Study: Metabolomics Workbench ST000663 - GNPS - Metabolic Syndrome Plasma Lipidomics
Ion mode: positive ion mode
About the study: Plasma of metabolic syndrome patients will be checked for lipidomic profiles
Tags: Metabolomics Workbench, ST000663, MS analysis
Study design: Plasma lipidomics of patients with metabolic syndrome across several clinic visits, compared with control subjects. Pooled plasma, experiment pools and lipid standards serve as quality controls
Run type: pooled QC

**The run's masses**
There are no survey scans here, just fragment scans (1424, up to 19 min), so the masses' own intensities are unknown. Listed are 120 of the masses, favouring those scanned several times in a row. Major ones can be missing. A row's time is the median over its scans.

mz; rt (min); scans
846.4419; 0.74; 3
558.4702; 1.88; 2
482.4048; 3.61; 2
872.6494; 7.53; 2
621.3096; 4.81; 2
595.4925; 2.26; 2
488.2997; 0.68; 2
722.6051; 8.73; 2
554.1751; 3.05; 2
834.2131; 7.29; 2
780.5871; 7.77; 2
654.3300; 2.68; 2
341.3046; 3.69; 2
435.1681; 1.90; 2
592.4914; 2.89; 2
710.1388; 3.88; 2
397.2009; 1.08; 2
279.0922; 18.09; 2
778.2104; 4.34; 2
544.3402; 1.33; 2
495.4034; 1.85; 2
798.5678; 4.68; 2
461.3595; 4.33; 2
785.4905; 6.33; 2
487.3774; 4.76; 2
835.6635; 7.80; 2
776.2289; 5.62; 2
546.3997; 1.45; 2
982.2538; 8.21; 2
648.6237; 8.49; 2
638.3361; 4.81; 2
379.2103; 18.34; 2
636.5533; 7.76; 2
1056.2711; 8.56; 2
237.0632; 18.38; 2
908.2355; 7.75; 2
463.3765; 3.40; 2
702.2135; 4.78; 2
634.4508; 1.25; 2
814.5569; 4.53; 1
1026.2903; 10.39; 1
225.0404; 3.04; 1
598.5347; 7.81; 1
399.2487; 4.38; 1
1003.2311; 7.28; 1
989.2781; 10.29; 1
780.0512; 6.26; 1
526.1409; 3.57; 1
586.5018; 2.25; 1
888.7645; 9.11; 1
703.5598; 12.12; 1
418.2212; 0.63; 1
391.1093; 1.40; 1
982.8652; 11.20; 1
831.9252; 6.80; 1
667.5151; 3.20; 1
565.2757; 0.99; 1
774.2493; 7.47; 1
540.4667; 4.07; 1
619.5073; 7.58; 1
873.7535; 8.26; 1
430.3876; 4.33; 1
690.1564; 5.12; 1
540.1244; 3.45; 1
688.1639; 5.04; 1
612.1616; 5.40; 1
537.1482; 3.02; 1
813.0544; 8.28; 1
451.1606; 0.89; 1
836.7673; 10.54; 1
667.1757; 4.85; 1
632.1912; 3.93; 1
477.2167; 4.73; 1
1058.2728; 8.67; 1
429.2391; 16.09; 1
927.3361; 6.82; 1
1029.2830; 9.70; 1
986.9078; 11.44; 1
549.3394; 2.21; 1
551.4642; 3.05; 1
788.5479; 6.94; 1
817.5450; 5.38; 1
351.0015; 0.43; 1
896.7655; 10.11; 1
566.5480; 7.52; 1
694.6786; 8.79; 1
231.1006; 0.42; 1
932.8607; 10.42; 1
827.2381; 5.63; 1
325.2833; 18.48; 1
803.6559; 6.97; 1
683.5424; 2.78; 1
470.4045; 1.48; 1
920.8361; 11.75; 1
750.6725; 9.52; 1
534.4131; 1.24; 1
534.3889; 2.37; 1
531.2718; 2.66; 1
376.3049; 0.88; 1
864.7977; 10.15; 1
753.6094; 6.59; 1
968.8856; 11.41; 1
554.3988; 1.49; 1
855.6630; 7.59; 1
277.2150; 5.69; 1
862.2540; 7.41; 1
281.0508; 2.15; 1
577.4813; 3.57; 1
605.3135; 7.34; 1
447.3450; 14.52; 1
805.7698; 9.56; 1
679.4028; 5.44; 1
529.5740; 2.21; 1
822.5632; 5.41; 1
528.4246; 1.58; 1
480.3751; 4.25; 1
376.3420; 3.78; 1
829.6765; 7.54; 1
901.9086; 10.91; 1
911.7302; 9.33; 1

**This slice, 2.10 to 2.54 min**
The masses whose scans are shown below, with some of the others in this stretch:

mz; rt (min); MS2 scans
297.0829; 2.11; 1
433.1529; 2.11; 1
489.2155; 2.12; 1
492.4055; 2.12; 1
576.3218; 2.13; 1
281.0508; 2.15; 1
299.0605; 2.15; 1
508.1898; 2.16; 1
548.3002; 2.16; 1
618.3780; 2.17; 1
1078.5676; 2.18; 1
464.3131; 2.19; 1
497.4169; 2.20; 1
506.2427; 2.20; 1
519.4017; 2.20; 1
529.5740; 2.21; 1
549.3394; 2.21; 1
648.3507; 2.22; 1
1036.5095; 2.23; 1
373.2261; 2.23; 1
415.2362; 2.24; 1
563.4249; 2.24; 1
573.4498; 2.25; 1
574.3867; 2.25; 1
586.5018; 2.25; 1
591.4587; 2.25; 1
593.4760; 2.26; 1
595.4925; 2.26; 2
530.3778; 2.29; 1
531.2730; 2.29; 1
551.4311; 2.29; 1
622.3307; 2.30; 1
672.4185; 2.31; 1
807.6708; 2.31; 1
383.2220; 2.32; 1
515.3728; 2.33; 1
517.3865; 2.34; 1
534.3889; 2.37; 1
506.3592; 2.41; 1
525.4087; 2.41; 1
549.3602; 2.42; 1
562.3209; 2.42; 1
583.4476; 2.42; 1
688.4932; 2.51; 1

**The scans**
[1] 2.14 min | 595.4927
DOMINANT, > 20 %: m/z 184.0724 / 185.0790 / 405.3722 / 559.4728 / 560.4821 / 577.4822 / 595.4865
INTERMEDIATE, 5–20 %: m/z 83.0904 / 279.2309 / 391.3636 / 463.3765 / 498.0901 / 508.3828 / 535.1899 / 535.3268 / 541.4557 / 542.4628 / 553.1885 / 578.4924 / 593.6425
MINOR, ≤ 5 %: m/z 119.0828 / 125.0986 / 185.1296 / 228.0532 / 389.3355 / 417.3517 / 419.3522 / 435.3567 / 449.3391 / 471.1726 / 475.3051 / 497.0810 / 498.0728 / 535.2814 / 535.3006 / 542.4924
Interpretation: Neutral losses: H2O to 577.4822, 2 H2O to 559.4728. No formula scored well. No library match.

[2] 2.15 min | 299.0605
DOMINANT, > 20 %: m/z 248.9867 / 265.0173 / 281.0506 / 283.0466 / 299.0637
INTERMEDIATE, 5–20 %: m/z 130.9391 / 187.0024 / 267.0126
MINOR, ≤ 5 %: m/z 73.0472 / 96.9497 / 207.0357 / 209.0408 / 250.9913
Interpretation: Likely siloxane background ion. (p = 0.95)

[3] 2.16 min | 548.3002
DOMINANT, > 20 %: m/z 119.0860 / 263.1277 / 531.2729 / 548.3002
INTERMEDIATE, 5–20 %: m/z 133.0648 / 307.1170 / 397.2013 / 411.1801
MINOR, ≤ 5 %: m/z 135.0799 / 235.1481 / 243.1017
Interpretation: Ion C33H42NO6+, likely [M+NH4]+ of C33H38O6; structure open. (p = 0.90).
Peak assignments:
m/z 119.0860 C9H11+
m/z 133.0648 C9H9O+
m/z 263.1277 C15H19O4+
m/z 307.1170 C16H19O6+
m/z 397.2013 C24H29O5+ (C9H13NO lost)
m/z 411.1801 C24H27O6+ (C9H15N lost)
m/z 531.2729 C33H39O6+ (NH3 lost)
m/z 548.3002 C33H42NO6+ (precursor)

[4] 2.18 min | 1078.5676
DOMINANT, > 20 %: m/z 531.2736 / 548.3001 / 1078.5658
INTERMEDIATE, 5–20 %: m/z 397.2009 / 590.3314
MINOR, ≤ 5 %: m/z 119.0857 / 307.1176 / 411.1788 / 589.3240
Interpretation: Comes out with scan 3, and together they fit one molecule, C33H38O6, as [M+NH4]+ there and [2M+NH4]+ here. The ion is then C66H80NO12+.

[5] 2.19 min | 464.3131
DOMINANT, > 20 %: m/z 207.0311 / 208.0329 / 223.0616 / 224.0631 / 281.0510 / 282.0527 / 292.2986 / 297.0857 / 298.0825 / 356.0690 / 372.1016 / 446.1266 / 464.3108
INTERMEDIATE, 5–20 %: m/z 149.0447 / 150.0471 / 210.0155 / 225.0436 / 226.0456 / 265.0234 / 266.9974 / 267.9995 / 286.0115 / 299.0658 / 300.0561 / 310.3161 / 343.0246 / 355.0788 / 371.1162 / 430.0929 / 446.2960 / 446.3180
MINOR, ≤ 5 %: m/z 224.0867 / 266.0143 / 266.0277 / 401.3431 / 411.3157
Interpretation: Ion formula probably C23H47NO6P+. This scan alone may not settle the call. Some main peaks are unassigned, so the spectrum may be mixed.

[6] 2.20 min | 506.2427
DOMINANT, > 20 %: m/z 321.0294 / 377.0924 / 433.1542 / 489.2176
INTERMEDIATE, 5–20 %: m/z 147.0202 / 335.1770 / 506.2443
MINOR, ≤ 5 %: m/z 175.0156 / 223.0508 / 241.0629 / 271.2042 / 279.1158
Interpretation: Ion C23H42NO7P2+, likely [M+NH4]+ of C23H38O7P2; structure open. (p = 0.81).
Peak assignments:
m/z 147.0202 C5H8O3P+
m/z 321.0294 C11H15O7P2+ (C12H27N lost)
m/z 377.0924 C15H23O7P2+ (C8H19N lost)
m/z 433.1542 C19H31O7P2+ (C4H11N lost)
m/z 489.2176 C23H39O7P2+ (NH3 lost)
m/z 506.2443 C23H42NO7P2+ (precursor)
Ranked candidates for C23H38O7P2 [M+NH4]+:
CC(C)(C)c1cc(C(C)(C)C)c(OP2OCC3(CO2)COP(=O)(O)OC3)c(C(C)(C)C)c1 (in silico) (18%)
not listed (82%)

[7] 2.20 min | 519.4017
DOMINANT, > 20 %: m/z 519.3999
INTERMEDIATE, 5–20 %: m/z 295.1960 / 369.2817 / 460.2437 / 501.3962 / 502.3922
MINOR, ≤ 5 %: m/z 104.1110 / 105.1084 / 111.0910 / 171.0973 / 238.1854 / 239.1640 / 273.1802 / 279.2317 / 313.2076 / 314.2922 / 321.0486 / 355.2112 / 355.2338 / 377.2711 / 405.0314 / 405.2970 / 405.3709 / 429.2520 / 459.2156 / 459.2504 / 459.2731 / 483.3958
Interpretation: Ion formula probably C30H56NaO5+. Another ion of the same compound would help confirm this.

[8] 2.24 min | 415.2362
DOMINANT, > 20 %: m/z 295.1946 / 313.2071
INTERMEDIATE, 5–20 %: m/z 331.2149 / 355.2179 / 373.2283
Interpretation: Neutral losses: C2H2O to 373.2283, C2H4O2 to 355.2179. Ranked ion formulas (unconfirmed): C19H35N4O4S+ 0.14. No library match.

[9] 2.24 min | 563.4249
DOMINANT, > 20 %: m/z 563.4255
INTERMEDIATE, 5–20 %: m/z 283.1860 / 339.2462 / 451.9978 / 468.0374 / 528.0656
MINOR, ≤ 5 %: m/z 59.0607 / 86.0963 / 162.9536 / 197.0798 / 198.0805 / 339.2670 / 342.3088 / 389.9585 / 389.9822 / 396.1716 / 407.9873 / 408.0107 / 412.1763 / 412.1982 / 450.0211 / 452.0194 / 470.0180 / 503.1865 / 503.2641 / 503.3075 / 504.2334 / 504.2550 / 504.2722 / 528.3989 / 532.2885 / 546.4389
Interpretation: Small ions: 86.0963 C5H12N+, 59.0607 C2H7N2+. No formula scored well. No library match.

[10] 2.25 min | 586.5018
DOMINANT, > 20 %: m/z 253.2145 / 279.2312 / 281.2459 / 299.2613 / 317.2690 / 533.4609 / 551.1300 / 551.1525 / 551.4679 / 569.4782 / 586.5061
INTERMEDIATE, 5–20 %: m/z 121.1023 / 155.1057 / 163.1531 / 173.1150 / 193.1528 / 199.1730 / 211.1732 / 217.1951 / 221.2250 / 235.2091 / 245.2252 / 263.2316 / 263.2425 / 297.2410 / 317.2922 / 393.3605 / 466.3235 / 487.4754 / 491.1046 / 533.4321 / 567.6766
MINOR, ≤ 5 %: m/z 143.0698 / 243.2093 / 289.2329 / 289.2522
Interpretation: Ion formula C34H68NO6+; adduct and structure open. (p = 0.96).
Peak assignments:
m/z 121.1023 C9H13+
m/z 143.0698 C7H11O3+
m/z 217.1951 C16H25+
m/z 243.2093 C18H27+
m/z 245.2252 C18H29+
m/z 279.2312 C18H31O2+
m/z 281.2459 C18H33O2+
m/z 289.2522 C20H33O+
m/z 297.2410 C18H33O3+
m/z 299.2613 C21H33N+•
m/z 317.2690 C18H37O4+
m/z 551.4679 C34H63O5+ (H2O + NH3 lost)
m/z 569.4782 C34H65O6+ (NH3 lost)
m/z 586.5061 C34H68NO6+ (precursor)

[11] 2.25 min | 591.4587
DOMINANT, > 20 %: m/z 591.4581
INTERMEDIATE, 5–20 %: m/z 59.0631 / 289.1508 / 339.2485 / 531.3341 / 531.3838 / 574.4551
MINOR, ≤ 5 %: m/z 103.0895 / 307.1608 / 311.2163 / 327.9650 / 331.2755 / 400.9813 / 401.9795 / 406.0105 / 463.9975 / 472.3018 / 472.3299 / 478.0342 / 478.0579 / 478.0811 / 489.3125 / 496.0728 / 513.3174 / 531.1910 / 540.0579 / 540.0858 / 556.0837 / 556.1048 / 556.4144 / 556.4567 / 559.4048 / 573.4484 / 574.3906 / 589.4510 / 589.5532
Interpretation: Ion formula C34H64NaO6+; adduct and structure open. Another ion of the same compound would help confirm this.

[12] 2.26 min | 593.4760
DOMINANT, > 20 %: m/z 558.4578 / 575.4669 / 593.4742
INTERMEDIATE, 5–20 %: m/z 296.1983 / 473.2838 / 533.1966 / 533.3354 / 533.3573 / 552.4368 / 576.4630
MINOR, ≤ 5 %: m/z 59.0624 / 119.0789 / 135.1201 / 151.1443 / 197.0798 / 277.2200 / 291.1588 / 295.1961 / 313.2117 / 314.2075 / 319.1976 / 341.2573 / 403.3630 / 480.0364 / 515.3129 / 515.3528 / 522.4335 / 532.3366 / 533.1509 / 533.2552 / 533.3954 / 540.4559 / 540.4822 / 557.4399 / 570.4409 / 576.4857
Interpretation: Ion formula probably C36H65O6+.

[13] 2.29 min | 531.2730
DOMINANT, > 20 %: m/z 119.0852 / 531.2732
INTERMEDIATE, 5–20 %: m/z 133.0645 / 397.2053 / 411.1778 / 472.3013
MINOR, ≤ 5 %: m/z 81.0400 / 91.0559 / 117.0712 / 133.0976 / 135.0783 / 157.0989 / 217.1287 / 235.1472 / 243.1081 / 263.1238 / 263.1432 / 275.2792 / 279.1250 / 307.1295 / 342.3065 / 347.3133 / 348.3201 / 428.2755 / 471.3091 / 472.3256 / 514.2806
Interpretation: Ion formula probably C33H39O6+. Another ion of the same compound would help confirm this. (p = 0.80).
Peak assignments:
m/z 119.0852 C9H11+
m/z 133.0645 C9H9O+
m/z 235.1472 C18H19+
m/z 279.1250 C15H19O5+
m/z 411.1778 C24H27O6+ (C9H12 lost)
m/z 531.2732 C33H39O6+ (precursor)

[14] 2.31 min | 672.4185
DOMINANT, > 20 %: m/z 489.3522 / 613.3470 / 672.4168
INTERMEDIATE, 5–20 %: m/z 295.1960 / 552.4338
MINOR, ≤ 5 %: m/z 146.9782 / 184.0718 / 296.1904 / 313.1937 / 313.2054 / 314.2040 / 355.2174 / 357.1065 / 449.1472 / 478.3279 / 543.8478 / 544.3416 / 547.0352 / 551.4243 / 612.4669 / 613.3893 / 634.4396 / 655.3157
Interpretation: Ion formula probably C33H64NNaO9P+. This scan alone may not settle the call. (p = 0.70).
Peak assignments:
m/z 551.4243 C31H61NaO4P+ (C2H3NO5 lost)
m/z 613.3470 C30H55NaO9P+ (C3H9N lost)
m/z 672.4168 C33H64NNaO9P+ (precursor)

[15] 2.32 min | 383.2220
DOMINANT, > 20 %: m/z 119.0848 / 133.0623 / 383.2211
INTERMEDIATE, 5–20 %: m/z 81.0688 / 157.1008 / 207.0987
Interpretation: Ion formula probably C25H27N4+. (p = 0.50).
Peak assignments:
m/z 119.0848 C9H11+
m/z 157.1008 C12H13+
m/z 383.2211 C25H27N4+ (precursor)

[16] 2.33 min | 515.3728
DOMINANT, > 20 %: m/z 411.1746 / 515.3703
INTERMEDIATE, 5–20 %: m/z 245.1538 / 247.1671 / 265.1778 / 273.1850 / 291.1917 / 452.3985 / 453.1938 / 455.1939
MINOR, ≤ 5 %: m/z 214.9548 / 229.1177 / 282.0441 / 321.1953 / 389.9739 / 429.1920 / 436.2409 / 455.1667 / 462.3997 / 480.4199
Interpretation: Ion formula probably C30H52NaO5+. This scan alone may not settle the call.

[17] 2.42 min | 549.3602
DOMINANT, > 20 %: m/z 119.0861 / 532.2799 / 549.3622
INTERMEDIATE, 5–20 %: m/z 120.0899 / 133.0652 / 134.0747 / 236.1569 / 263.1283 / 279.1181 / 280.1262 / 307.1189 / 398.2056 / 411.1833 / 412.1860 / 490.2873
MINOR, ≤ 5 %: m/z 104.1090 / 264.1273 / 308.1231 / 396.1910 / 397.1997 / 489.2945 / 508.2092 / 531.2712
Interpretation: Neutral losses: C3H9N to 490.2873. Small ions: 119.0861 C9H11+. No formula scored well. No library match.

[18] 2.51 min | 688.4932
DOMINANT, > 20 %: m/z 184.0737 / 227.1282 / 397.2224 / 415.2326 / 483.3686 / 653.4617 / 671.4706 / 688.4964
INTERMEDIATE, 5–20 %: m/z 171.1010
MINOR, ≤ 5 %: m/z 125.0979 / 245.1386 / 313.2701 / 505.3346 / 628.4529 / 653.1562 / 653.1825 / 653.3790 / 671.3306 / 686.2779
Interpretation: Ion formula probably C37H70NO10+.
Peak assignments:
m/z 171.1010 C9H15O3+
m/z 227.1282 C12H19O4+
m/z 415.2326 C21H35O8+
m/z 483.3686 C28H51O6+
m/z 653.4617 C37H65O9+ (H2O + NH3 lost)
m/z 671.4706 C37H67O10+ (NH3 lost)
m/z 688.4964 C37H70NO10+ (precursor)

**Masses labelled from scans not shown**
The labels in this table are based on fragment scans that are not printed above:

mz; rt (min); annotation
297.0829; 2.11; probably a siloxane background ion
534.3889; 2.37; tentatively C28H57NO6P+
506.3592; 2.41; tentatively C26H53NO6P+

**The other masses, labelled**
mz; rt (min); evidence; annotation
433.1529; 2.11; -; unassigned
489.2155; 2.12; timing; probably [M+H]+ of the molecule that gives 506.2427 (C23H38O7P2)
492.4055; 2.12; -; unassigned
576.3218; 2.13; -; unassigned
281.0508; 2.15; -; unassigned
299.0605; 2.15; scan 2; probably a siloxane background ion
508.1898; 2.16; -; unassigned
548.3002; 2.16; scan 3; probably C33H38O6 [M+NH4]+
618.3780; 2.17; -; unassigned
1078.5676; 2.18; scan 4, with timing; probably [2M+NH4]+ of the molecule that gives 548.3002 (C33H38O6)
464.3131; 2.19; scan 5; tentatively C23H47NO6P+ (the spectrum may be mixed)
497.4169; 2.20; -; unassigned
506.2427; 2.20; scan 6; probably C23H38O7P2 [M+NH4]+
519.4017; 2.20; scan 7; tentatively C30H56NaO5+
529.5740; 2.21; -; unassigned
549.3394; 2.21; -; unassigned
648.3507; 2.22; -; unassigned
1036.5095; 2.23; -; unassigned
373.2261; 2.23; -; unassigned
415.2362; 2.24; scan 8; unassigned
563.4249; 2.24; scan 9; unassigned
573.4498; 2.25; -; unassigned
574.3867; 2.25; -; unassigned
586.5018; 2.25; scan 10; C34H68NO6+
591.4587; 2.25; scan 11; probably C34H64NaO6+
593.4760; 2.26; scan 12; tentatively C36H65O6+
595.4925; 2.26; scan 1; unassigned
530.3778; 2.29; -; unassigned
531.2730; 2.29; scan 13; tentatively C33H39O6+
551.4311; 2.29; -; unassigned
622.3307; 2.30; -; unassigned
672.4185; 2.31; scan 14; tentatively C33H64NNaO9P+
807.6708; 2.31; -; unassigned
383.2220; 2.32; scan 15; tentatively C25H27N4+
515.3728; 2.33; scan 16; tentatively C30H52NaO5+
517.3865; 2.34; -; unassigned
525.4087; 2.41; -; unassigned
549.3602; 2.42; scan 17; unassigned
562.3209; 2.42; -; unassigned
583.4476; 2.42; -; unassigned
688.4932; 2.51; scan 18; tentatively C37H70NO10+

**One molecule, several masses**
- At 2.16 min, 2 masses probably come from one molecule, C33H38O6: 548.3002 [M+NH4]+ and 1078.5676 [2M+NH4]+.
- At 2.20 min, 2 masses probably come from one molecule, C23H38O7P2: 506.2427 [M+NH4]+ and 489.2155 [M+H]+.